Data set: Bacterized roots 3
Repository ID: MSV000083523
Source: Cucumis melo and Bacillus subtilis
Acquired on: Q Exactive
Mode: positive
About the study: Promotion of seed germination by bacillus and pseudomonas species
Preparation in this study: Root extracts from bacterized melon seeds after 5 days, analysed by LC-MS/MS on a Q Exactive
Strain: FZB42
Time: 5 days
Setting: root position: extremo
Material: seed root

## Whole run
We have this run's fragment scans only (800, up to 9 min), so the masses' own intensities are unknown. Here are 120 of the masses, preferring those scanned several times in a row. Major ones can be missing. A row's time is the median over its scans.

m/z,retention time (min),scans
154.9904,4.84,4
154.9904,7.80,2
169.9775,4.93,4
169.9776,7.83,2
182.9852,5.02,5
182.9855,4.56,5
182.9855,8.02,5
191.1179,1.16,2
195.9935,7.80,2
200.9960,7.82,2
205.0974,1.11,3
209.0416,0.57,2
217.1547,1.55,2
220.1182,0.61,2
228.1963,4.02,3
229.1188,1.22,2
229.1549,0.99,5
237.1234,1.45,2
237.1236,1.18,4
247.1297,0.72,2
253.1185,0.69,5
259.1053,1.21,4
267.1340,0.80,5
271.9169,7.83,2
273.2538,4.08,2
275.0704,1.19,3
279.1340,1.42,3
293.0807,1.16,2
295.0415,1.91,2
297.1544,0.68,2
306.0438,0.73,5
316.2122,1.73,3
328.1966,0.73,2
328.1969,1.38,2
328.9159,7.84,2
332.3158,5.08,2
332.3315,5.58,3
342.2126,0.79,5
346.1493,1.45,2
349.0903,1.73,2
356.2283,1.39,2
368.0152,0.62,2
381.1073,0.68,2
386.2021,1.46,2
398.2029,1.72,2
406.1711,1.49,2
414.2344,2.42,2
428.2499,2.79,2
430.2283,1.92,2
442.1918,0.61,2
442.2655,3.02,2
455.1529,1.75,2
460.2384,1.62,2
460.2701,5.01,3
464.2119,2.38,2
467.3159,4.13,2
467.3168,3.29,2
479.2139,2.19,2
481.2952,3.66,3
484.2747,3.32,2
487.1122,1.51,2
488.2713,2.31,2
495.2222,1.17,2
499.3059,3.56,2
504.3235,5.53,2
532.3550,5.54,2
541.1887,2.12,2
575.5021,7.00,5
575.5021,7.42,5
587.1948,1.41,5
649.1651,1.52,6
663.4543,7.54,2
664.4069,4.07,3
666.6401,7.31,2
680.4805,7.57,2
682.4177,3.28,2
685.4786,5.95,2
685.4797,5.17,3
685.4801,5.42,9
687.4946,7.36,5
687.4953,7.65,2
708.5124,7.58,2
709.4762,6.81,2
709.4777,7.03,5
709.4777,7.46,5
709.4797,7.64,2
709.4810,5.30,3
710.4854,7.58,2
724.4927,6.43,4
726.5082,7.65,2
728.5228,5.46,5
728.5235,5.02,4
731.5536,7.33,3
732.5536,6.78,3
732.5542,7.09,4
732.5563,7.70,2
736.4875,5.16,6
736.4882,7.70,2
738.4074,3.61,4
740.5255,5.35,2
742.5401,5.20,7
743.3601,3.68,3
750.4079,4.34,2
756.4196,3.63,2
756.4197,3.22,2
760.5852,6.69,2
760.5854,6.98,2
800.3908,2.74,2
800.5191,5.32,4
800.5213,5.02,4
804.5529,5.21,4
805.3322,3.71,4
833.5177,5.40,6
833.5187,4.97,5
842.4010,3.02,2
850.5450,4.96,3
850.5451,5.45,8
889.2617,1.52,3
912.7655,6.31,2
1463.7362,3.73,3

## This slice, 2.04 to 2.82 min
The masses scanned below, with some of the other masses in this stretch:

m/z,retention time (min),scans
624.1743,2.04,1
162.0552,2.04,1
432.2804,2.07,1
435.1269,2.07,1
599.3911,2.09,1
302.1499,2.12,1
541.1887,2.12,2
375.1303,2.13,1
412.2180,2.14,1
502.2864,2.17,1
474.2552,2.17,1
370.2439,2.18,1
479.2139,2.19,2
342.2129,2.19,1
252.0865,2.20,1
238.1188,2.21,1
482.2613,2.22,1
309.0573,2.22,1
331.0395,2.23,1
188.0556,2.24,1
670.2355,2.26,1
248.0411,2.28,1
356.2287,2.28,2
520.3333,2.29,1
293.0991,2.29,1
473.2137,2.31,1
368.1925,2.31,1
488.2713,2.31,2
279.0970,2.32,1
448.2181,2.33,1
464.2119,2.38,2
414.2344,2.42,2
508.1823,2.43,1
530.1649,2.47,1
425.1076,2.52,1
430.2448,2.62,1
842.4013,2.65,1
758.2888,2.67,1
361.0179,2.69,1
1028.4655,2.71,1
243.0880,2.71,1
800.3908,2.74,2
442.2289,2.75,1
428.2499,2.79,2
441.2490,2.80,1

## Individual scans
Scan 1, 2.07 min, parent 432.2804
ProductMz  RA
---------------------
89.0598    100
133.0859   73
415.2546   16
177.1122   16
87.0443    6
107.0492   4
[M+NH4]+ of C18H38O10, probably Nonaethylene glycol, OCCOCCOCCOCCOCCOCCOCCOCCOCCO. (p = 0.88). Class: Organooxygen compounds.
Structure candidates for C18H38O10 [M+NH4]+, most likely first: Nonaethylene glycol, OCCOCCOCCOCCOCCOCCOCCOCCOCCO, p=0.88; none of these, p=0.12
Assigned peaks: 415.2546 C18H39O10+ (NH3 lost); 177.1122 C8H17O4+ (*CCOCCOCCOCCO); 133.0859 C6H13O3+ (*CCOCCOCCO); 107.0492 C7H7O+; 89.0598 C4H9O2+ (*CCOCCO); 87.0443 C4H7O2+

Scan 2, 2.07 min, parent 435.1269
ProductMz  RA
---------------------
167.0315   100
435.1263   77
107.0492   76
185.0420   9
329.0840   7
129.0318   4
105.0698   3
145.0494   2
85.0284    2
Ion C19H24NaO10+, likely [M+Na]+ of C19H24O10; structure open. (p = 0.73).
Assigned peaks: 435.1263 precursor; 329.0840 C12H18NaO9+ (C7H6O lost); 185.0420 C6H10NaO5+; 167.0315 C6H8NaO4+; 107.0492 C7H7O+

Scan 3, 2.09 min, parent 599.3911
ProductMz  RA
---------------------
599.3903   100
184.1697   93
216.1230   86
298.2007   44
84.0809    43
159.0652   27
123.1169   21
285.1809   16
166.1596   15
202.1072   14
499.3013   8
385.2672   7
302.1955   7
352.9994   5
Ion formula probably C31H55N2O9+. (p = 0.67).
Assigned peaks: 599.3903 precursor; 499.3013 C25H43N2O8+ (C6H12O lost); 302.1955 C15H28NO5+; 298.2007 C16H28NO4+; 285.1809 C14H25N2O4+; 216.1230 C10H18NO4+; 202.1072 C9H16NO4+; 184.1697 C11H22NO+; 166.1596 C11H20N+; 159.0652 C7H11O4+; 123.1169 C9H15+; 84.0809 C5H10N+

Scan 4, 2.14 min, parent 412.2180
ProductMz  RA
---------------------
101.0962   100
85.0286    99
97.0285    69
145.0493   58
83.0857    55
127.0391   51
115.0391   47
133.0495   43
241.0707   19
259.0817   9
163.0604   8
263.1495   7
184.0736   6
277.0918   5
[M+NH4]+ of C17H30O10; probably 3-Hexenylvicianoside, CCC=CCCOC1OC(COC2OCC(O)C(O)C2O)C(O)C(O)C1O or a near isomer. (p = 0.73).
Structure candidates for C17H30O10 [M+NH4]+, most likely first: 3-Hexenylvicianoside, CCC=CCCOC1OC(COC2OCC(O)C(O)C2O)C(O)C(O)C1O, p=0.39; CCC=CCCOC1OC(COC2OC(CO)C(O)C2O)C(O)C(O)C1O, p=0.09; CCC=CCCOC1OC(COC2OCC(O)(CO)C2O)C(O)C(O)C1O, p=0.04; none of these, p=0.48
Assigned peaks: 263.1495 C12H23O6+ (C5H11NO4 lost); 163.0604 C6H11O5+; 145.0493 C6H9O4+; 133.0495 C5H9O4+; 127.0391 C6H7O3+; 115.0391 C5H7O3+; 101.0962 C6H13O+; 97.0285 C5H5O2+; 85.0286 C4H5O2+; 83.0857 C6H11+

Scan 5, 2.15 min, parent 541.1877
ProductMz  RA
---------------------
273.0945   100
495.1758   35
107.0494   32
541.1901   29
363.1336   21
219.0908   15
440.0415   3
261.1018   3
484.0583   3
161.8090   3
Ion C23H34NaO13+, likely [M+Na]+ of C23H34O13; structure open. A better scan would help confirm this. (p = 0.84).
Assigned peaks: 541.1901 precursor; 273.0945 C10H18NaO7+; 107.0494 C7H7O+

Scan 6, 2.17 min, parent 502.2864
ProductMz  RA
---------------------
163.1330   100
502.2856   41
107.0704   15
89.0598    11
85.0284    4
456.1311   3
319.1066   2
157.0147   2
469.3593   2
Ion formula probably C21H44NO12+. (p = 0.68).
Assigned peaks: 502.2856 precursor; 163.1330 C8H19O3+; 107.0704 C4H11O3+; 89.0598 C4H9O2+; 85.0284 C4H5O2+

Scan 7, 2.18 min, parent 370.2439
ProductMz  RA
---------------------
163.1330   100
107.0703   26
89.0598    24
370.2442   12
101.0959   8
Formula candidates: C16H36NO8+, score 0.87. If right, neutral C16H32O8, [M+NH4]+. If C16H36NO8+: fragments: 163.1330 C8H19O3+, 107.0703 C4H11O3+, 101.0959 C6H13O+, 89.0598 C4H9O2+.

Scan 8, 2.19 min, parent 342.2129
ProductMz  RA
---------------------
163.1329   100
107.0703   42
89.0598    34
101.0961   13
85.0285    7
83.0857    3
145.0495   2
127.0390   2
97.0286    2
[M+NH4]+ of C14H28O8; probably CCCCOCCOCCOC1OC(CO)C(O)C(O)C1O or a near isomer. (p = 0.74). Class: Organooxygen compounds.
Assigned peaks: 163.1329 C8H19O3+ (C6H13NO5 lost); 107.0703 C4H11O3+; 101.0961 C6H13O+; 89.0598 C4H9O2+; 85.0285 C4H5O2+

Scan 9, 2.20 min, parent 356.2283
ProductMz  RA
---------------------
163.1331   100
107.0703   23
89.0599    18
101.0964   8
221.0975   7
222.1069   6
Ion formula probably C15H34NO8+. (p = 0.70).
Assigned peaks: 163.1331 C8H19O3+ (C7H15NO5 lost); 107.0703 C4H11O3+; 101.0964 C6H13O+; 89.0599 C4H9O2+

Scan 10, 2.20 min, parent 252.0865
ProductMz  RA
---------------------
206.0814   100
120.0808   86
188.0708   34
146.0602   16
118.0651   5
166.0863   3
[M+H]+ of C12H13NO5, probably n-carboxyacetyl-d-phenylalanine, O=C(O)CC(=O)NC(Cc1ccccc1)C(=O)O. (p = 0.75).
Structure candidates for C12H13NO5 [M+H]+, most likely first: n-carboxyacetyl-d-phenylalanine, O=C(O)CC(=O)NC(Cc1ccccc1)C(=O)O, p=0.75; none of these, p=0.25
Assigned peaks: 206.0814 C11H12NO3+ (CH2O2 lost); 188.0708 C11H10NO2+ (CH2O2 + H2O lost); 146.0602 C9H8NO+ (C3H6O4 lost); 120.0808 C8H10N+ phenylalanine immonium; 118.0651 C8H8N+ (C4H6O5 lost)

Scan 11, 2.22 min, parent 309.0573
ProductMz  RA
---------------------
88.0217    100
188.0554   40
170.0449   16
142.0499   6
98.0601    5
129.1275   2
Formula candidates: C10H17N2O5S2+, score 0.70. If right, neutral C10H16N2O5S2, [M+H]+. If C10H17N2O5S2+: peaks explained: 170.0449 C7H8NO4+, 142.0499 C6H8NO3+, 98.0601 C5H8NO+, 88.0217 C3H6NS+.

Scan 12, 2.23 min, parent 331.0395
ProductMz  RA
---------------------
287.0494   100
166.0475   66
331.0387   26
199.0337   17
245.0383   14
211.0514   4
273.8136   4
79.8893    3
Ion formula probably C10H16N2NaO5S2+. (p = 0.63). Class: Carboxylic acids and derivatives.
Structure candidates for C10H16N2O5S2 [M+Na]+, most likely first: CN(C)C(=S)SCCC(NC(=O)CC(=O)O)C(=O)O (in silico), p=0.12; none of these, p=0.88
Assigned peaks: 331.0387 precursor; 287.0494 C9H16N2NaO3S2+ (CO2 lost); 245.0383 C7H14N2NaO2S2+ (C3H2O3 lost); 199.0337 C6H12N2NaS2+ (C4H4O5 lost); 166.0475 C6H9NNaO3+ (C4H7NO2S2 lost)

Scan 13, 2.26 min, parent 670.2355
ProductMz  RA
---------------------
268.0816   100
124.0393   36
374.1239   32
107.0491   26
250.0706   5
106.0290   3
Ion formula probably C30H40NO16+. (p = 0.50).
Assigned peaks: 374.1239 C19H20NO7+; 268.0816 C12H14NO6+; 250.0706 C12H12NO5+; 124.0393 C6H6NO2+; 107.0491 C7H7O+

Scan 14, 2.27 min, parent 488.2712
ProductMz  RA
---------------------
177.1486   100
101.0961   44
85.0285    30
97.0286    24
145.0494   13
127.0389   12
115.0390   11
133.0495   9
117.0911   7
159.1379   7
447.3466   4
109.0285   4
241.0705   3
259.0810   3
Ion formula probably C20H42NO12+. (p = 0.70).
Assigned peaks: 177.1486 C9H21O3+; 159.1379 C9H19O2+; 145.0494 C6H9O4+; 133.0495 C5H9O4+; 127.0389 C6H7O3+; 117.0911 C6H13O2+; 115.0390 C5H7O3+; 101.0961 C6H13O+; 97.0286 C5H5O2+; 85.0285 C4H5O2+

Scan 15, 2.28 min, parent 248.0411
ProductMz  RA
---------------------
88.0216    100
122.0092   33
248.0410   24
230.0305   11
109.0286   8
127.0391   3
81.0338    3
Ion formula probably C9H14NO3S2+. (p = 0.75).
Structure candidates for C9H13NO3S2 [M+H]+, most likely first: CN(C)C(=S)SC1CC(=O)C2OCC1O2 (in silico), p=0.06; CN(C)C(=S)SCCC1=CC(=O)OC1O (in silico), p=0.04; none of these, p=0.90
Assigned peaks: 248.0410 precursor; 230.0305 C9H12NO2S2+ (H2O lost); 122.0092 C3H8NS2+ (C6H6O3 lost); 109.0286 C6H5O2+ (C3H9NOS2 lost); 88.0216 C3H6NS+ (C6H8O3S lost)

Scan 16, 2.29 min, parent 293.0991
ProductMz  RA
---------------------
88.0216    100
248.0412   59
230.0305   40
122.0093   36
Ion formula probably C11H21N2O3S2+. (p = 0.63).
Assigned peaks: 248.0412 C9H14NO3S2+ (C2H7N lost); 230.0305 C9H12NO2S2+; 122.0093 C3H8NS2+ (C8H13NO3 lost); 88.0216 C3H6NS+

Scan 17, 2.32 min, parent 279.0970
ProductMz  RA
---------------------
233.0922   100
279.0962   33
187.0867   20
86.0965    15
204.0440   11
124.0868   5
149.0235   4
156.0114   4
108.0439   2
Mass differences fit CH2O2 to 233.0922. Small ions: 86.0965 C5H12N+.

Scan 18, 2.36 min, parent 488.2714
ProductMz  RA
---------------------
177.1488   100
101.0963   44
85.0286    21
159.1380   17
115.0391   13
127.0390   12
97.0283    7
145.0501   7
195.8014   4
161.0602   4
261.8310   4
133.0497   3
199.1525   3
Ion formula probably C20H42NO12+. (p = 0.70).
Assigned peaks: 177.1488 C9H21O3+; 159.1380 C9H19O2+; 145.0501 C6H9O4+; 127.0390 C6H7O3+; 115.0391 C5H7O3+; 101.0963 C6H13O+; 97.0283 C5H5O2+; 85.0286 C4H5O2+

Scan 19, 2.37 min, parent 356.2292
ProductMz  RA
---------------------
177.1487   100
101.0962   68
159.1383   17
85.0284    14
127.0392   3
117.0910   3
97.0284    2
Ion C15H34NO8+, likely [M+NH4]+ of C15H30O8; structure open. (p = 0.72).
Assigned peaks: 177.1487 C9H21O3+ (C6H13NO5 lost); 159.1383 C9H19O2+ (C6H15NO6 lost); 101.0962 C6H13O+; 85.0284 C4H5O2+

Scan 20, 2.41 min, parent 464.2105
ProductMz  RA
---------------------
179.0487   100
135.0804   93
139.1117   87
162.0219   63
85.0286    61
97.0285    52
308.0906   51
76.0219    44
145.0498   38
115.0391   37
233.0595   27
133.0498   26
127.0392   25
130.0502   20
Ion formula probably C18H35NNaO11+. Another ion of the same compound would help confirm this. (p = 0.83).
Assigned peaks: 233.0595 C16H9O2+; 179.0487 C13H7O+; 145.0498 C6H9O4+; 139.1117 C9H15O+; 135.0804 C9H11O+; 133.0498 C5H9O4+; 130.0502 C5H8NO3+; 127.0392 C6H7O3+; 115.0391 C5H7O3+; 97.0285 C5H5O2+; 85.0286 C4H5O2+

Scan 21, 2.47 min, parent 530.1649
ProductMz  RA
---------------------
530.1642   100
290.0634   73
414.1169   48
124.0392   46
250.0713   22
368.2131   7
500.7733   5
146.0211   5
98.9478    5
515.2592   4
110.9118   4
Ion C24H29NNaO11+, likely [M+Na]+ of C24H29NO11; structure open. Another ion of the same compound would help confirm this. (p = 0.73).
Assigned peaks: 530.1642 precursor; 414.1169 C19H21NNaO8+ (C5H8O3 lost); 290.0634 C12H13NNaO6+; 250.0713 C12H12NO5+; 146.0211 C6H5NNaO2+; 124.0392 C6H6NO2+

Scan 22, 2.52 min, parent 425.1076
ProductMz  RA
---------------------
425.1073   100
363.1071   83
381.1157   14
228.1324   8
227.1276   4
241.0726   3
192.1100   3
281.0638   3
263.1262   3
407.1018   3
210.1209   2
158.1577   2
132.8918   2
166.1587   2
Formula candidates: C13H22N4O10P+, score 0.13.

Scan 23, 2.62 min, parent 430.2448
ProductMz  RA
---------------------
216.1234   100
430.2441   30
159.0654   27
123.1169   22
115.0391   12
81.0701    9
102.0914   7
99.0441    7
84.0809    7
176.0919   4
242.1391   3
[M+H]+ of C21H35NO8, probably COC(=O)CCC(=O)OCCN1C(C)(C)CC(OC(=O)CCC(=O)OC)CC1(C)C. (p = 0.78). Class: Carboxylic acids and derivatives.
Structure candidates for C21H35NO8 [M+H]+, most likely first: COC(=O)CCC(=O)OCCN1C(C)(C)CC(OC(=O)CCC(=O)OC)CC1(C)C, p=0.78; none of these, p=0.22
Assigned peaks: 430.2441 precursor; 216.1234 C10H18NO4+; 159.0654 C7H11O4+ (*CCOC(=O)CCC(=O)OC); 123.1169 C9H15+; 115.0391 C5H7O3+ (*C(=O)CCC(=O)OC); 102.0914 C5H12NO+; 99.0441 C5H7O2+; 84.0809 C5H10N+ tetrahydropyridinium (piperidine type); 81.0701 C6H9+

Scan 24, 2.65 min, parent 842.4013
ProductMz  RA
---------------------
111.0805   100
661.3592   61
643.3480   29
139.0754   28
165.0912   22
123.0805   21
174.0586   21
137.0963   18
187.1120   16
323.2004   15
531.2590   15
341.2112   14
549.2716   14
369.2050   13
Small ions: 165.0912 C10H13O2+, 139.0754 C8H11O2+, 137.0963 C9H13O+, 123.0805 C8H11O+, 111.0805 C7H11O+.

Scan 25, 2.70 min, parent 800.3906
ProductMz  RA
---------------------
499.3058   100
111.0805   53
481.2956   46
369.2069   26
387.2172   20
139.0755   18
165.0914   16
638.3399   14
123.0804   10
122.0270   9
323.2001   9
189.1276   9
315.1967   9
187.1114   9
Ion C39H62NO14S+, likely [M+H]+ of C39H61NO14S; structure open. (p = 0.76).
Structure candidates for C39H61NO14S [M+H]+, most likely first: CC1(C)C(=O)C(OC2OC(CO)C(O)C(O)C2O)CC2C1=CCC1C2(C)C(=O)CC2(C)C(C(C)(O)C(=O)CC(SCC(N)C(=O)O)C(C)(C)O)C(O)CC12C (in silico), p=0.14; none of these, p=0.86
Assigned peaks: 638.3399 C29H52NO14+ (C10H10S lost); 499.3058 C30H43O6+; 481.2956 C30H41O5+; 387.2172 C23H31O5+; 369.2069 C23H29O4+; 323.2001 C22H27O2+; 189.1276 C13H17O+; 187.1114 C13H15O+; 165.0914 C10H13O2+; 139.0755 C8H11O2+; 123.0804 C8H11O+; 122.0270 C3H8NO2S+; 111.0805 C7H11O+

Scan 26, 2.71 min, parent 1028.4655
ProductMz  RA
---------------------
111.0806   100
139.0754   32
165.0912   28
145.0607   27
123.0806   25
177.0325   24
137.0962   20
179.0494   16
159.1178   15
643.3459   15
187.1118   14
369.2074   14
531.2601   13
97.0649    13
Small ions: 165.0912 C10H13O2+, 145.0607 C5H9N2O3+, 139.0754 C8H11O2+, 137.0962 C9H13O+, 123.0806 C8H11O+, 111.0806 C7H11O+, 97.0649 C6H9O+.

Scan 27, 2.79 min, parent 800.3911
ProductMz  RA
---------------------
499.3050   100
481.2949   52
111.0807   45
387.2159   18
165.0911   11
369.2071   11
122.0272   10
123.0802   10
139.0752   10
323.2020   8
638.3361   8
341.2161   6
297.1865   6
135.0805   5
Ion formula probably C39H62NO14S+. (p = 0.53).
Assigned peaks: 638.3361 C33H52NO9S+ (C6H10O5 lost); 499.3050 C30H43O6+; 481.2949 C30H41O5+; 387.2159 C23H31O5+; 369.2071 C23H29O4+; 165.0911 C10H13O2+; 139.0752 C8H11O2+; 135.0805 C9H11O+; 123.0802 C8H11O+; 122.0272 C3H8NO2S+; 111.0807 C7H11O+

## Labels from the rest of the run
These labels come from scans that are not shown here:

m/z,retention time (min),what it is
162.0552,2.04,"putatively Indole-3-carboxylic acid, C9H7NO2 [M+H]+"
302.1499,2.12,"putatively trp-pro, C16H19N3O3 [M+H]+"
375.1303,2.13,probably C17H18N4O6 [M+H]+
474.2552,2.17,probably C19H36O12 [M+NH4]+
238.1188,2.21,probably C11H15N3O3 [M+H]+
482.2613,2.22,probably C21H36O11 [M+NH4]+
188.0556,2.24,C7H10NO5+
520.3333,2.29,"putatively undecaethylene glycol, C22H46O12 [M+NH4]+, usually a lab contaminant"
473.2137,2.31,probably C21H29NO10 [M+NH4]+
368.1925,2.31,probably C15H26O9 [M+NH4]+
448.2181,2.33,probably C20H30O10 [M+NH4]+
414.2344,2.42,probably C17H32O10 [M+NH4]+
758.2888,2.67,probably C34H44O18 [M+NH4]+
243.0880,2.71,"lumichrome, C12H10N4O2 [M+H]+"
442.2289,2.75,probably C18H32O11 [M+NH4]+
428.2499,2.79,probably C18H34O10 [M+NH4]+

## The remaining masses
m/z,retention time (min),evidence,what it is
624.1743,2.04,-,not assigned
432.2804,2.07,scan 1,"likely Nonaethylene glycol, C18H38O10 [M+NH4]+, usually a lab contaminant"
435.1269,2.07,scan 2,probably C19H24O10 [M+Na]+
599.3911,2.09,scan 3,tentatively C31H55N2O9+
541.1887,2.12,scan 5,probably C23H34O13 [M+Na]+
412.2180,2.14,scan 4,"likely 3-Hexenylvicianoside or an isomer, C17H30O10 [M+NH4]+"
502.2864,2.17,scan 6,tentatively C21H44NO12+
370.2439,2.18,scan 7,not assigned
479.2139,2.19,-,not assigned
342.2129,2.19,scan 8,"likely CCCCOCCOCCOC1OC(CO)C(O)C(O)C1O or an isomer, C14H28O8 [M+NH4]+, usually a lab contaminant"
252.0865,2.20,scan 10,"likely n-carboxyacetyl-d-phenylalanine, C12H13NO5 [M+H]+"
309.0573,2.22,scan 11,not assigned
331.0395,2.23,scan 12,tentatively C10H16N2NaO5S2+
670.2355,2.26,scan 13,tentatively C30H40NO16+
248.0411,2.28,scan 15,tentatively C9H14NO3S2+
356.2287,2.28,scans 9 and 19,probably C15H30O8 [M+NH4]+
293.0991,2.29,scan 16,tentatively C11H21N2O3S2+
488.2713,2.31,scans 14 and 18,tentatively C20H42NO12+
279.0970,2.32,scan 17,not assigned
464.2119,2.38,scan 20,tentatively C18H35NNaO11+
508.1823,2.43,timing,probably [M+H]+ of the molecule that gives 530.1649 (C24H29NO11)
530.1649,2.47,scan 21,probably C24H29NO11 [M+Na]+
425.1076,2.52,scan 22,not assigned
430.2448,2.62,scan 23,"likely COC(=O)CCC(=O)OCCN1C(C)(C)CC(OC(=O)CCC(=O)OC)CC1(C)C, C21H35NO8 [M+H]+, usually a lab contaminant"
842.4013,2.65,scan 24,not assigned
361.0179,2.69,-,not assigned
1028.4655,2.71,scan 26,not assigned
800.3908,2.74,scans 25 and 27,probably C39H61NO14S [M+H]+
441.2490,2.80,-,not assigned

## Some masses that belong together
- At 2.47 min, 2 masses probably come from one molecule, C24H29NO11: 530.1649 [M+Na]+ and 508.1823 [M+H]+.